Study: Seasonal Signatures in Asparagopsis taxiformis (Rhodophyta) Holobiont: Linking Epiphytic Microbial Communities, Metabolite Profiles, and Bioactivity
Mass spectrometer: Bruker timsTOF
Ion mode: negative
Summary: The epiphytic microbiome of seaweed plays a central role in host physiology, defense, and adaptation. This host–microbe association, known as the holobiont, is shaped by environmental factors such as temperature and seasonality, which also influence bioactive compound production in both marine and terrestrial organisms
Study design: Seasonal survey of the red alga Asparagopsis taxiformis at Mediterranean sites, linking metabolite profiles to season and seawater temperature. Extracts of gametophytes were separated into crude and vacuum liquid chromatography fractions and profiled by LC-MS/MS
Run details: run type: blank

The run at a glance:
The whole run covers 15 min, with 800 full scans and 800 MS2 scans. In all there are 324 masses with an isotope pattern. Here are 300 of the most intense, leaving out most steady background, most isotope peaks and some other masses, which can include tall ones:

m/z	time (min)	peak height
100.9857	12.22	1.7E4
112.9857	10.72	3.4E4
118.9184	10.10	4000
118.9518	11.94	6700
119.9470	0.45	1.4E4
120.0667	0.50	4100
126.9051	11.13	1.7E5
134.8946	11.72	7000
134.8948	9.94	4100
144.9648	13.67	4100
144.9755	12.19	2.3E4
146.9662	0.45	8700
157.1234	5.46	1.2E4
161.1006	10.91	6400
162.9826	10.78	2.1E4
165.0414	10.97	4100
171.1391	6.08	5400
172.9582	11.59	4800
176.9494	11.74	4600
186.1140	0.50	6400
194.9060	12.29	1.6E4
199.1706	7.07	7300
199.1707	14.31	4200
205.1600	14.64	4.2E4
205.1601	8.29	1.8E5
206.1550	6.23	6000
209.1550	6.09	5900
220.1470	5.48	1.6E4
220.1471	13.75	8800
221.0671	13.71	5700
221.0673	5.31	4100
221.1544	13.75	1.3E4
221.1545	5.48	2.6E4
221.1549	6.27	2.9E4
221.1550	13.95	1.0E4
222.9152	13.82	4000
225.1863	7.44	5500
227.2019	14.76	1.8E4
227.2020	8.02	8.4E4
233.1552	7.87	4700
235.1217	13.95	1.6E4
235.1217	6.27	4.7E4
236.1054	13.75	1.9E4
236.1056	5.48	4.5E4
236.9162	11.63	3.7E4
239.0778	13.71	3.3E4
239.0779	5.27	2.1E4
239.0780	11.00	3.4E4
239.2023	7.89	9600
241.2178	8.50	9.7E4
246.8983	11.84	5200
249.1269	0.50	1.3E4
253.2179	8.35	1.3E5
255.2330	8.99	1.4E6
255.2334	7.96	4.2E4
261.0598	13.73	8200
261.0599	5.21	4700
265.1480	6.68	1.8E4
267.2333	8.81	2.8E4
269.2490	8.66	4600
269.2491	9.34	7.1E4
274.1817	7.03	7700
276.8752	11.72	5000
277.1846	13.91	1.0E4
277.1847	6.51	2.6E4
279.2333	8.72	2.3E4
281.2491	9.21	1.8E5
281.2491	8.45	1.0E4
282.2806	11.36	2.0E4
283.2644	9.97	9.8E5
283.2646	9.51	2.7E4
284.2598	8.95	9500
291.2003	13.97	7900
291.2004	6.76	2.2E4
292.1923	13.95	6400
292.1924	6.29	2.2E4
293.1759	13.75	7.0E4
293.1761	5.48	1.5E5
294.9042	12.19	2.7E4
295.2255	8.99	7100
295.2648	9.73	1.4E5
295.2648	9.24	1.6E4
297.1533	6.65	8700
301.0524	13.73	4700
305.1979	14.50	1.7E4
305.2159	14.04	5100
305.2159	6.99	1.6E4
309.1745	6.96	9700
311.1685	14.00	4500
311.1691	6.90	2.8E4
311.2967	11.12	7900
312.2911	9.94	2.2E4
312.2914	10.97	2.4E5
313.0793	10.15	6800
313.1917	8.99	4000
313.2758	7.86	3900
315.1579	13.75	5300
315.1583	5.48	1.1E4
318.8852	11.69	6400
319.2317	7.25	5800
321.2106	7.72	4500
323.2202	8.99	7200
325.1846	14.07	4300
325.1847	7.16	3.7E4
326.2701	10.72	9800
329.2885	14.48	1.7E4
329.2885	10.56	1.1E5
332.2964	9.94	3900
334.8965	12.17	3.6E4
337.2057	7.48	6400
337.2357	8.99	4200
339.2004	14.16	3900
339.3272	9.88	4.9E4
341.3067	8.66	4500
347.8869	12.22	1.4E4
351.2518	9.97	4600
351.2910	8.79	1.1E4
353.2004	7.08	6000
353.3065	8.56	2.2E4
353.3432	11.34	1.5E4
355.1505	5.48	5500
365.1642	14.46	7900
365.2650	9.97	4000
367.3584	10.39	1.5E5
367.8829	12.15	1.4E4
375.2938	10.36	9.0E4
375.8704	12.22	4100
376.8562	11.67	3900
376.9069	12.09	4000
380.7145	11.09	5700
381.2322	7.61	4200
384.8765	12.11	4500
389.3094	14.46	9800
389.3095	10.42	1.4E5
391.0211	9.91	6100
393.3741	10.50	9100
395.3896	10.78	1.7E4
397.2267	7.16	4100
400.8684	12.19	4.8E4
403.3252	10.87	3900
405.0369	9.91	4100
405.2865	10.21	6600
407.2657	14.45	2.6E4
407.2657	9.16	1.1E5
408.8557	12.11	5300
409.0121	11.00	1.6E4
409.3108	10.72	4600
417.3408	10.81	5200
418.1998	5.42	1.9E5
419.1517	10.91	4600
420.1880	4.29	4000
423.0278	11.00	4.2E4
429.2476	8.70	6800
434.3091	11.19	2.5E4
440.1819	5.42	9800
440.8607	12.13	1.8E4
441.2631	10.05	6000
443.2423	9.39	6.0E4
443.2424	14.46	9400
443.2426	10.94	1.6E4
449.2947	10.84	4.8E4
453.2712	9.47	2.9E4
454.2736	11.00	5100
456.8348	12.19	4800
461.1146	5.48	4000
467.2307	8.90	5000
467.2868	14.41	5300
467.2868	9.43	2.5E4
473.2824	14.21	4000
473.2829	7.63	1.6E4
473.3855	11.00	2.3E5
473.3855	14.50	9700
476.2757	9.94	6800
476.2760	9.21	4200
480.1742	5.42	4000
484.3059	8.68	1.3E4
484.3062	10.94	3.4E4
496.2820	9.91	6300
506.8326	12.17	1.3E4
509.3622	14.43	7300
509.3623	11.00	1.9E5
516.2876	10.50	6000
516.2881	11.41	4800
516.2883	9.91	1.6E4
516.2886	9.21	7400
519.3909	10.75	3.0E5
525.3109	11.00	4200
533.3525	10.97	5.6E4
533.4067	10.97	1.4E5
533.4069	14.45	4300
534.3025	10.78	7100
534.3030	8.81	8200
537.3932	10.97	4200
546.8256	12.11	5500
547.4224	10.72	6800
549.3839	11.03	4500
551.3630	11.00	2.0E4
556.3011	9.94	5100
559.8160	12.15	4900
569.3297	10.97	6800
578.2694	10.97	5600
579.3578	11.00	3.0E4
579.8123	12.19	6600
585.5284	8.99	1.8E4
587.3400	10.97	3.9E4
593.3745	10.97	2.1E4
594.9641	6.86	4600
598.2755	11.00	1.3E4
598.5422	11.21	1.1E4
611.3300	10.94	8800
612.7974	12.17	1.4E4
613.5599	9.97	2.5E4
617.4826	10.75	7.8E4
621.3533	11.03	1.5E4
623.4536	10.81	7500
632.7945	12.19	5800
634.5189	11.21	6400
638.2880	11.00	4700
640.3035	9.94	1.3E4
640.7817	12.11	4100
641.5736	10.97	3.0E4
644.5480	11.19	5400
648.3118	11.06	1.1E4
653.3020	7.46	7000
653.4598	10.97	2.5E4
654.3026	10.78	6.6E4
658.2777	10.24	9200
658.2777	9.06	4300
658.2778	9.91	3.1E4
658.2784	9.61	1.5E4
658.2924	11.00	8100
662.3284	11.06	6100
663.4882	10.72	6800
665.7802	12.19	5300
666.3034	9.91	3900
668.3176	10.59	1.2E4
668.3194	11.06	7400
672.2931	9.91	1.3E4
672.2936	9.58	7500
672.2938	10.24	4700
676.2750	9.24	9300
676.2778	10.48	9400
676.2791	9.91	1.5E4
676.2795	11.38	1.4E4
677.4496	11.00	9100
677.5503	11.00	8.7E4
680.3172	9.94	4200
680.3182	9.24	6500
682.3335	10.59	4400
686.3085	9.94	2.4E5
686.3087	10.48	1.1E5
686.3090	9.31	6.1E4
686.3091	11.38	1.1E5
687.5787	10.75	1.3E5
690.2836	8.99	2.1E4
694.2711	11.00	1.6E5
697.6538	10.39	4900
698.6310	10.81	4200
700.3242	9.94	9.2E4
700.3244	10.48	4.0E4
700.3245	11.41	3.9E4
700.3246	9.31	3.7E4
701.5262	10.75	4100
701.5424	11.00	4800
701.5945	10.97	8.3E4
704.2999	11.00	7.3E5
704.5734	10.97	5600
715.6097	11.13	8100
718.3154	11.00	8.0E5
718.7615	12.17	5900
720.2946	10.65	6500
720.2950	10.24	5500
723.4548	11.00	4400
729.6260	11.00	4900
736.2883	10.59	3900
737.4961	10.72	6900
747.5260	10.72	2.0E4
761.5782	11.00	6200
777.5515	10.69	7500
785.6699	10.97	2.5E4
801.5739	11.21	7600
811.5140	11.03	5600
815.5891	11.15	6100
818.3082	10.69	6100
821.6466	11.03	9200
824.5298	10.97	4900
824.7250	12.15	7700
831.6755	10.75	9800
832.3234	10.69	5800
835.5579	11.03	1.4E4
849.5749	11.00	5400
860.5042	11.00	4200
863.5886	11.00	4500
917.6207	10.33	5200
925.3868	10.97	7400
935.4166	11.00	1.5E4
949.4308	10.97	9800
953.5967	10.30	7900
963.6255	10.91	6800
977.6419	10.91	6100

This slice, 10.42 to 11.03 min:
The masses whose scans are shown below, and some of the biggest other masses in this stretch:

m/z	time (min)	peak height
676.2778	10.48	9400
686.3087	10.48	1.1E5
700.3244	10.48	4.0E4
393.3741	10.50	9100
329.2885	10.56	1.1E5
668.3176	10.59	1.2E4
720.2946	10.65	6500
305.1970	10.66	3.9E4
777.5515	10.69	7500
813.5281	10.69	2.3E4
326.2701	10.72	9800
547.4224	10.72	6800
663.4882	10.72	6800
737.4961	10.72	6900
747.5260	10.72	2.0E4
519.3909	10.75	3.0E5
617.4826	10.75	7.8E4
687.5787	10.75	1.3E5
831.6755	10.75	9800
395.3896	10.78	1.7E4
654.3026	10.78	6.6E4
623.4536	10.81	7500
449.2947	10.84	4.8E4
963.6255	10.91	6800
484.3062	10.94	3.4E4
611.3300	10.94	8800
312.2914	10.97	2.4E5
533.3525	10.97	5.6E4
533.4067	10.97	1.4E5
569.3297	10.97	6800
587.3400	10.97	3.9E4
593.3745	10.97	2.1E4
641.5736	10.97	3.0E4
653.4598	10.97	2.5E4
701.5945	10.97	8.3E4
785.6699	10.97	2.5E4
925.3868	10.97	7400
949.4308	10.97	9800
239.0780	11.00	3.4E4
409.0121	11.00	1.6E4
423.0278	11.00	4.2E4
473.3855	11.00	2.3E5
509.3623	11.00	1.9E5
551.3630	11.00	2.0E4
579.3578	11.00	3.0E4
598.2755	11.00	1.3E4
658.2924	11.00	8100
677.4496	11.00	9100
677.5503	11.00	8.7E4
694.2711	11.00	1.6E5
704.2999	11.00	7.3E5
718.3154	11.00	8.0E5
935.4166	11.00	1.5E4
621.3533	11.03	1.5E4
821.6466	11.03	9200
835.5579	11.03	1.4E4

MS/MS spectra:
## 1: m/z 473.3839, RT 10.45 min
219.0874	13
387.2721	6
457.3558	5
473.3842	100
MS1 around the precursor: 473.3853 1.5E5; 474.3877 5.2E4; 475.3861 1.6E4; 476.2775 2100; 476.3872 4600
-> Tentative composition C27H53O6-. A better scan would help confirm this. Confidence 0.82.
Peaks:
473.3842 = C27H53O6- (precursor)
219.0874 = C9H15O6-

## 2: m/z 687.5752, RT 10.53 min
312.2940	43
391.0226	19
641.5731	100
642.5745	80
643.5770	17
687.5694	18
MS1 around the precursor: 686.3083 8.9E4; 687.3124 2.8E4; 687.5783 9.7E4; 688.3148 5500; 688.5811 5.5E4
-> Likely inorganic or metal-containing ion. Confidence 0.80.

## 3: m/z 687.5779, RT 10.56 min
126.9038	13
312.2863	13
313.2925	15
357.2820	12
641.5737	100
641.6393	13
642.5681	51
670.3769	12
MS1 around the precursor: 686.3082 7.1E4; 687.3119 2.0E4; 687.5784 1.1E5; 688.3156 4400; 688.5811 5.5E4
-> Tentative composition C40H79O8-. A better scan would help confirm this.

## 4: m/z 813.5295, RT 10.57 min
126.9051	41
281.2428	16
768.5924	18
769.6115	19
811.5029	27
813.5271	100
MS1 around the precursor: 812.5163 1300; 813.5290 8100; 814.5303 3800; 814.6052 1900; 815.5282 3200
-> Tentative composition C44H78O11P-.

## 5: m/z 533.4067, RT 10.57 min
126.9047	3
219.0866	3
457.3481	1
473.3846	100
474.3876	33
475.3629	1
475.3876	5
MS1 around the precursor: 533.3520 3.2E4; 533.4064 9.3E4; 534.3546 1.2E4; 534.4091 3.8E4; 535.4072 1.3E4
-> Tentative composition C29H57O8-. This ion alone may not settle the call. Confidence 0.69.
Peaks:
473.3846 = C27H53O6- (C2H4O2 lost)

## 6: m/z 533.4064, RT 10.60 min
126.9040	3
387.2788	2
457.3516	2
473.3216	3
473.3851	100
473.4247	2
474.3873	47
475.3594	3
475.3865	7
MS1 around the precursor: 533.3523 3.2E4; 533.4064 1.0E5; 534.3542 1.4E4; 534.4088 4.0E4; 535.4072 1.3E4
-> Tentative composition C29H57O8-. This ion alone may not settle the call. Confidence 0.83.
Peaks:
473.3851 = C27H53O6- (C2H4O2 lost)

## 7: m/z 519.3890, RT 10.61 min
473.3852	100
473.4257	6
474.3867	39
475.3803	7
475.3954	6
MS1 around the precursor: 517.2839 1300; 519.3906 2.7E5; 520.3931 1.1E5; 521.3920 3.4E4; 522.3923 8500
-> Tentative composition C28H55O8-. A better scan would help confirm this. Confidence 0.84.
Peaks:
473.3852 = C27H53O6- (CH2O2 lost)

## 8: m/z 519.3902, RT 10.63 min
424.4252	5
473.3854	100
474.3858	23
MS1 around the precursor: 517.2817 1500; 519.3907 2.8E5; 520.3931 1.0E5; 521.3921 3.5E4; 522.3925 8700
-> Tentative composition C28H55O8-. Confidence 0.85.
Peaks:
473.3854 = C27H53O6- (CH2O2 lost)

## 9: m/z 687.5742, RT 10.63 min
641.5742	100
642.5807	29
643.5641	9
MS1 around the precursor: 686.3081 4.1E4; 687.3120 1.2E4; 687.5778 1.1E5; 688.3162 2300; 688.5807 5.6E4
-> Likely inorganic or metal-containing ion. Confidence 0.80.

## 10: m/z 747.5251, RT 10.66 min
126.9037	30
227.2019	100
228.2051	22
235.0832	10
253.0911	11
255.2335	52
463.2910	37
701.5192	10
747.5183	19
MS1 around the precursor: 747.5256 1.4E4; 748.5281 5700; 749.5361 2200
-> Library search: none. Formula: undetermined.

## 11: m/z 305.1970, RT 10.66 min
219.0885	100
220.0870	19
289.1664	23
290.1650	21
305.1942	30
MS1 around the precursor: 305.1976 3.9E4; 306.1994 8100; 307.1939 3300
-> Tentative composition C15H29O6-. A better scan would help confirm this.

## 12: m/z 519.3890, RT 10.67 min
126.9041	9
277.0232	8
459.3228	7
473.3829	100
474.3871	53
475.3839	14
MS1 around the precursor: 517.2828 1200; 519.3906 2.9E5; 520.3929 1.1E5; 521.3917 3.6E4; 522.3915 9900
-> Tentative composition C28H55O8-. A better scan would help confirm this.

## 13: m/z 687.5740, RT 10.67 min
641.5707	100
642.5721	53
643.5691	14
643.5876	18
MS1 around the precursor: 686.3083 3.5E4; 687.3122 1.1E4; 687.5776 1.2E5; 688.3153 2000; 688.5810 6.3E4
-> Likely inorganic or metal-containing ion. Confidence 0.80.

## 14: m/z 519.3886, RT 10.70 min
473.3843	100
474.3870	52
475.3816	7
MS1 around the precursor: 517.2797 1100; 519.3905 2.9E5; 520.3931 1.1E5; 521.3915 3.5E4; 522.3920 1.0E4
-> Tentative composition C28H55O8-. Confidence 0.72.
Peaks:
473.3843 = C27H53O6- (CH2O2 lost)

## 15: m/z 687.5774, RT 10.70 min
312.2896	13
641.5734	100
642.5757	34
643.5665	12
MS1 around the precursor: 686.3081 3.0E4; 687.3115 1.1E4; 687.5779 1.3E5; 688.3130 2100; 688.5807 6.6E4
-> Likely inorganic or metal-containing ion. Confidence 0.80.

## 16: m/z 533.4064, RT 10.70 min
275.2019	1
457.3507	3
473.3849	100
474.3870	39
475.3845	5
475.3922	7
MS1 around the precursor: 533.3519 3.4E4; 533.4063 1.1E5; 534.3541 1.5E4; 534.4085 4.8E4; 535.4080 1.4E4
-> Tentative composition C29H57O8-. This ion alone may not settle the call. Confidence 0.53.
Peaks:
473.3849 = C27H53O6- (C2H4O2 lost)

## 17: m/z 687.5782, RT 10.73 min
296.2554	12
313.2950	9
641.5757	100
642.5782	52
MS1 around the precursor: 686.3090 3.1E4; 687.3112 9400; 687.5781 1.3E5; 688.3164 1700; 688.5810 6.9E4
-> Likely inorganic or metal-containing ion. Confidence 0.80.

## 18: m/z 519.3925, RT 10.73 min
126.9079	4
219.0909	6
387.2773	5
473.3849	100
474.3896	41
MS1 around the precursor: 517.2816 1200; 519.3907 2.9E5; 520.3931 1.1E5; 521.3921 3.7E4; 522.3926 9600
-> Tentative composition C28H55O8-. A better scan would help confirm this. Confidence 0.84.
Peaks:
473.3849 = C27H53O6- (CH2O2 lost)

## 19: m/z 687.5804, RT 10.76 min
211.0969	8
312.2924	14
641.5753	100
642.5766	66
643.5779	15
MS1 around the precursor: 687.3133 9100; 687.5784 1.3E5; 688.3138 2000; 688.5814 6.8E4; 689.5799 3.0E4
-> Likely inorganic or metal-containing ion. Confidence 0.80.

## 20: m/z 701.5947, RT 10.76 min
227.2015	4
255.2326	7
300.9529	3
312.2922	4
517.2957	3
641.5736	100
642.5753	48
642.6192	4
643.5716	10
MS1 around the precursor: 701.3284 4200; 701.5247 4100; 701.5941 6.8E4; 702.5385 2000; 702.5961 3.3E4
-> Tentative composition C41H81O8-. This ion alone may not settle the call. Confidence 0.51.
Peaks:
641.5736 = C39H77O6- (C2H4O2 lost)
255.2326 = C16H31O2-
227.2015 = C14H27O2-

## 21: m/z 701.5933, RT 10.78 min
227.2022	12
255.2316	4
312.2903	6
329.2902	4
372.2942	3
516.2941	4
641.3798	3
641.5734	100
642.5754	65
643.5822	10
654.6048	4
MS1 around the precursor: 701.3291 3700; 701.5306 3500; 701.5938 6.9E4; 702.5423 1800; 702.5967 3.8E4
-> Tentative composition C41H81O8-. This ion alone may not settle the call. Confidence 0.59.
Peaks:
641.5734 = C39H77O6- (C2H4O2 lost)
227.2022 = C14H27O2-

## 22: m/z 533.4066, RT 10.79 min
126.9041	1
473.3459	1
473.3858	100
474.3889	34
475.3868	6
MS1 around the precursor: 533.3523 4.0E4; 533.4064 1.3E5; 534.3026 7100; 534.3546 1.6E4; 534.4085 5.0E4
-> Tentative composition C29H57O8-. This ion alone may not settle the call. Confidence 0.68.
Peaks:
473.3858 = C27H53O6- (C2H4O2 lost)

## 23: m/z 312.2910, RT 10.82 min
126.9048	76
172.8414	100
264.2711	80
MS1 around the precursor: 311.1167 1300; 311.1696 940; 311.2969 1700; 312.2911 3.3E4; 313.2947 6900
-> Tentative composition C19H38NO2-. Much of the strong signal is not assigned to this ion.

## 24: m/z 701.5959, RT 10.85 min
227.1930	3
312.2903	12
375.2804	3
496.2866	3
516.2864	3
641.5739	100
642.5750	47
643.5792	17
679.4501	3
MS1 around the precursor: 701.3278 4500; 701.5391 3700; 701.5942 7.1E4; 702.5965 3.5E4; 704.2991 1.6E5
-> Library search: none. Ranked ion formulas (unconfirmed): C40H82N2O5P-, score 0.09. Mass differences fit C2H4O2 to 641.5739.

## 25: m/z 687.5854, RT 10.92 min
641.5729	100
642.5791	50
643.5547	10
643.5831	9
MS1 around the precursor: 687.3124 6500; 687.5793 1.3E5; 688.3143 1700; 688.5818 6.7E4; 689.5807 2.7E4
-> Likely inorganic or metal-containing ion. Confidence 0.80.

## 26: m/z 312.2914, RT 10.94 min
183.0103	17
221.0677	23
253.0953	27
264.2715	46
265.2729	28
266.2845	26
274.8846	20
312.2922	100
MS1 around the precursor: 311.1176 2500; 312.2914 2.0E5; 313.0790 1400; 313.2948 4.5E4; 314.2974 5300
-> Composition C19H38NO2-; not identified further. A better scan would help confirm this.

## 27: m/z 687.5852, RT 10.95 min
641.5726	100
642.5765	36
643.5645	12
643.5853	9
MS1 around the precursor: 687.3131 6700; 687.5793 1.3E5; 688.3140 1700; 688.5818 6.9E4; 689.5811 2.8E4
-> Likely inorganic or metal-containing ion. Confidence 0.80.

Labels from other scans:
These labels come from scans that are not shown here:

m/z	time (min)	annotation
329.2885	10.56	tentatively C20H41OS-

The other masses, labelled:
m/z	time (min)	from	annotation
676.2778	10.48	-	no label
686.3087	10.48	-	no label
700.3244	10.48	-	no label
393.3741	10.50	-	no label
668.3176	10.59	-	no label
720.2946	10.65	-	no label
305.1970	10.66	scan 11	tentatively C15H29O6-
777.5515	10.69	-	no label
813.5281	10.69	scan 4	tentatively C44H78O11P-
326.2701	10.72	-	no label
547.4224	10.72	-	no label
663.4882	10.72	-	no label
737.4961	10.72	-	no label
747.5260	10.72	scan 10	no label
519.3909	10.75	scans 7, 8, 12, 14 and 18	tentatively C28H55O8-
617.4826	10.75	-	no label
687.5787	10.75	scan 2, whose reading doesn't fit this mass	no label
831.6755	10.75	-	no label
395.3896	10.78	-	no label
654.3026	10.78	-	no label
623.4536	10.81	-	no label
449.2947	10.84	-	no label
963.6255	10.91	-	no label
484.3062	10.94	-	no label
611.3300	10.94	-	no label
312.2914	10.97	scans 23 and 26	tentatively C19H38NO2- (the spectrum may be mixed)
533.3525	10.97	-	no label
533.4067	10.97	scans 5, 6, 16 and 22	tentatively C29H57O8-, which with 473.3855 and 509.3623 fits [M+CH3COO]- of C27H54O6
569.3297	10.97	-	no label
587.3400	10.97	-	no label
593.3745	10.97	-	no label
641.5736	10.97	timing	probably [M-H]- of the molecule that gives 701.5945 (tentatively C39H78O6)
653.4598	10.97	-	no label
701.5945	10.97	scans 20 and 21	tentatively C41H81O8-, which with 641.5736 and 677.5503 fits [M+CH3COO]- of C39H78O6
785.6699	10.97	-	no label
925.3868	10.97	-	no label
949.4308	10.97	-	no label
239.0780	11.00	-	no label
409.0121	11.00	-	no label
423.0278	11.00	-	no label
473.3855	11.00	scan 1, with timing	probably [M-H]- of the molecule that gives 533.4067 (tentatively C27H54O6)
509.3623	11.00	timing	probably [M+Cl]- of the molecule that gives 533.4067 (tentatively C27H54O6)
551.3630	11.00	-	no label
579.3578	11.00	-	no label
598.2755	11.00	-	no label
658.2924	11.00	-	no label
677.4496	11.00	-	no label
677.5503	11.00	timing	probably [M+Cl]- of the molecule that gives 701.5945 (tentatively C39H78O6)
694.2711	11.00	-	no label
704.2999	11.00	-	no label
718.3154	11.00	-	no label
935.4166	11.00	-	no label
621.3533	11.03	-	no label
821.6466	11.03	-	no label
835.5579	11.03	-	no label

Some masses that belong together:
- At 10.97 min, 3 masses probably come from one molecule, C27H54O6: 533.4067 [M+CH3COO]-, 473.3855 [M-H]- and 509.3623 [M+Cl]-.
- At 10.97 min, 3 masses probably come from one molecule, C39H78O6: 701.5945 [M+CH3COO]-, 641.5736 [M-H]- and 677.5503 [M+Cl]-.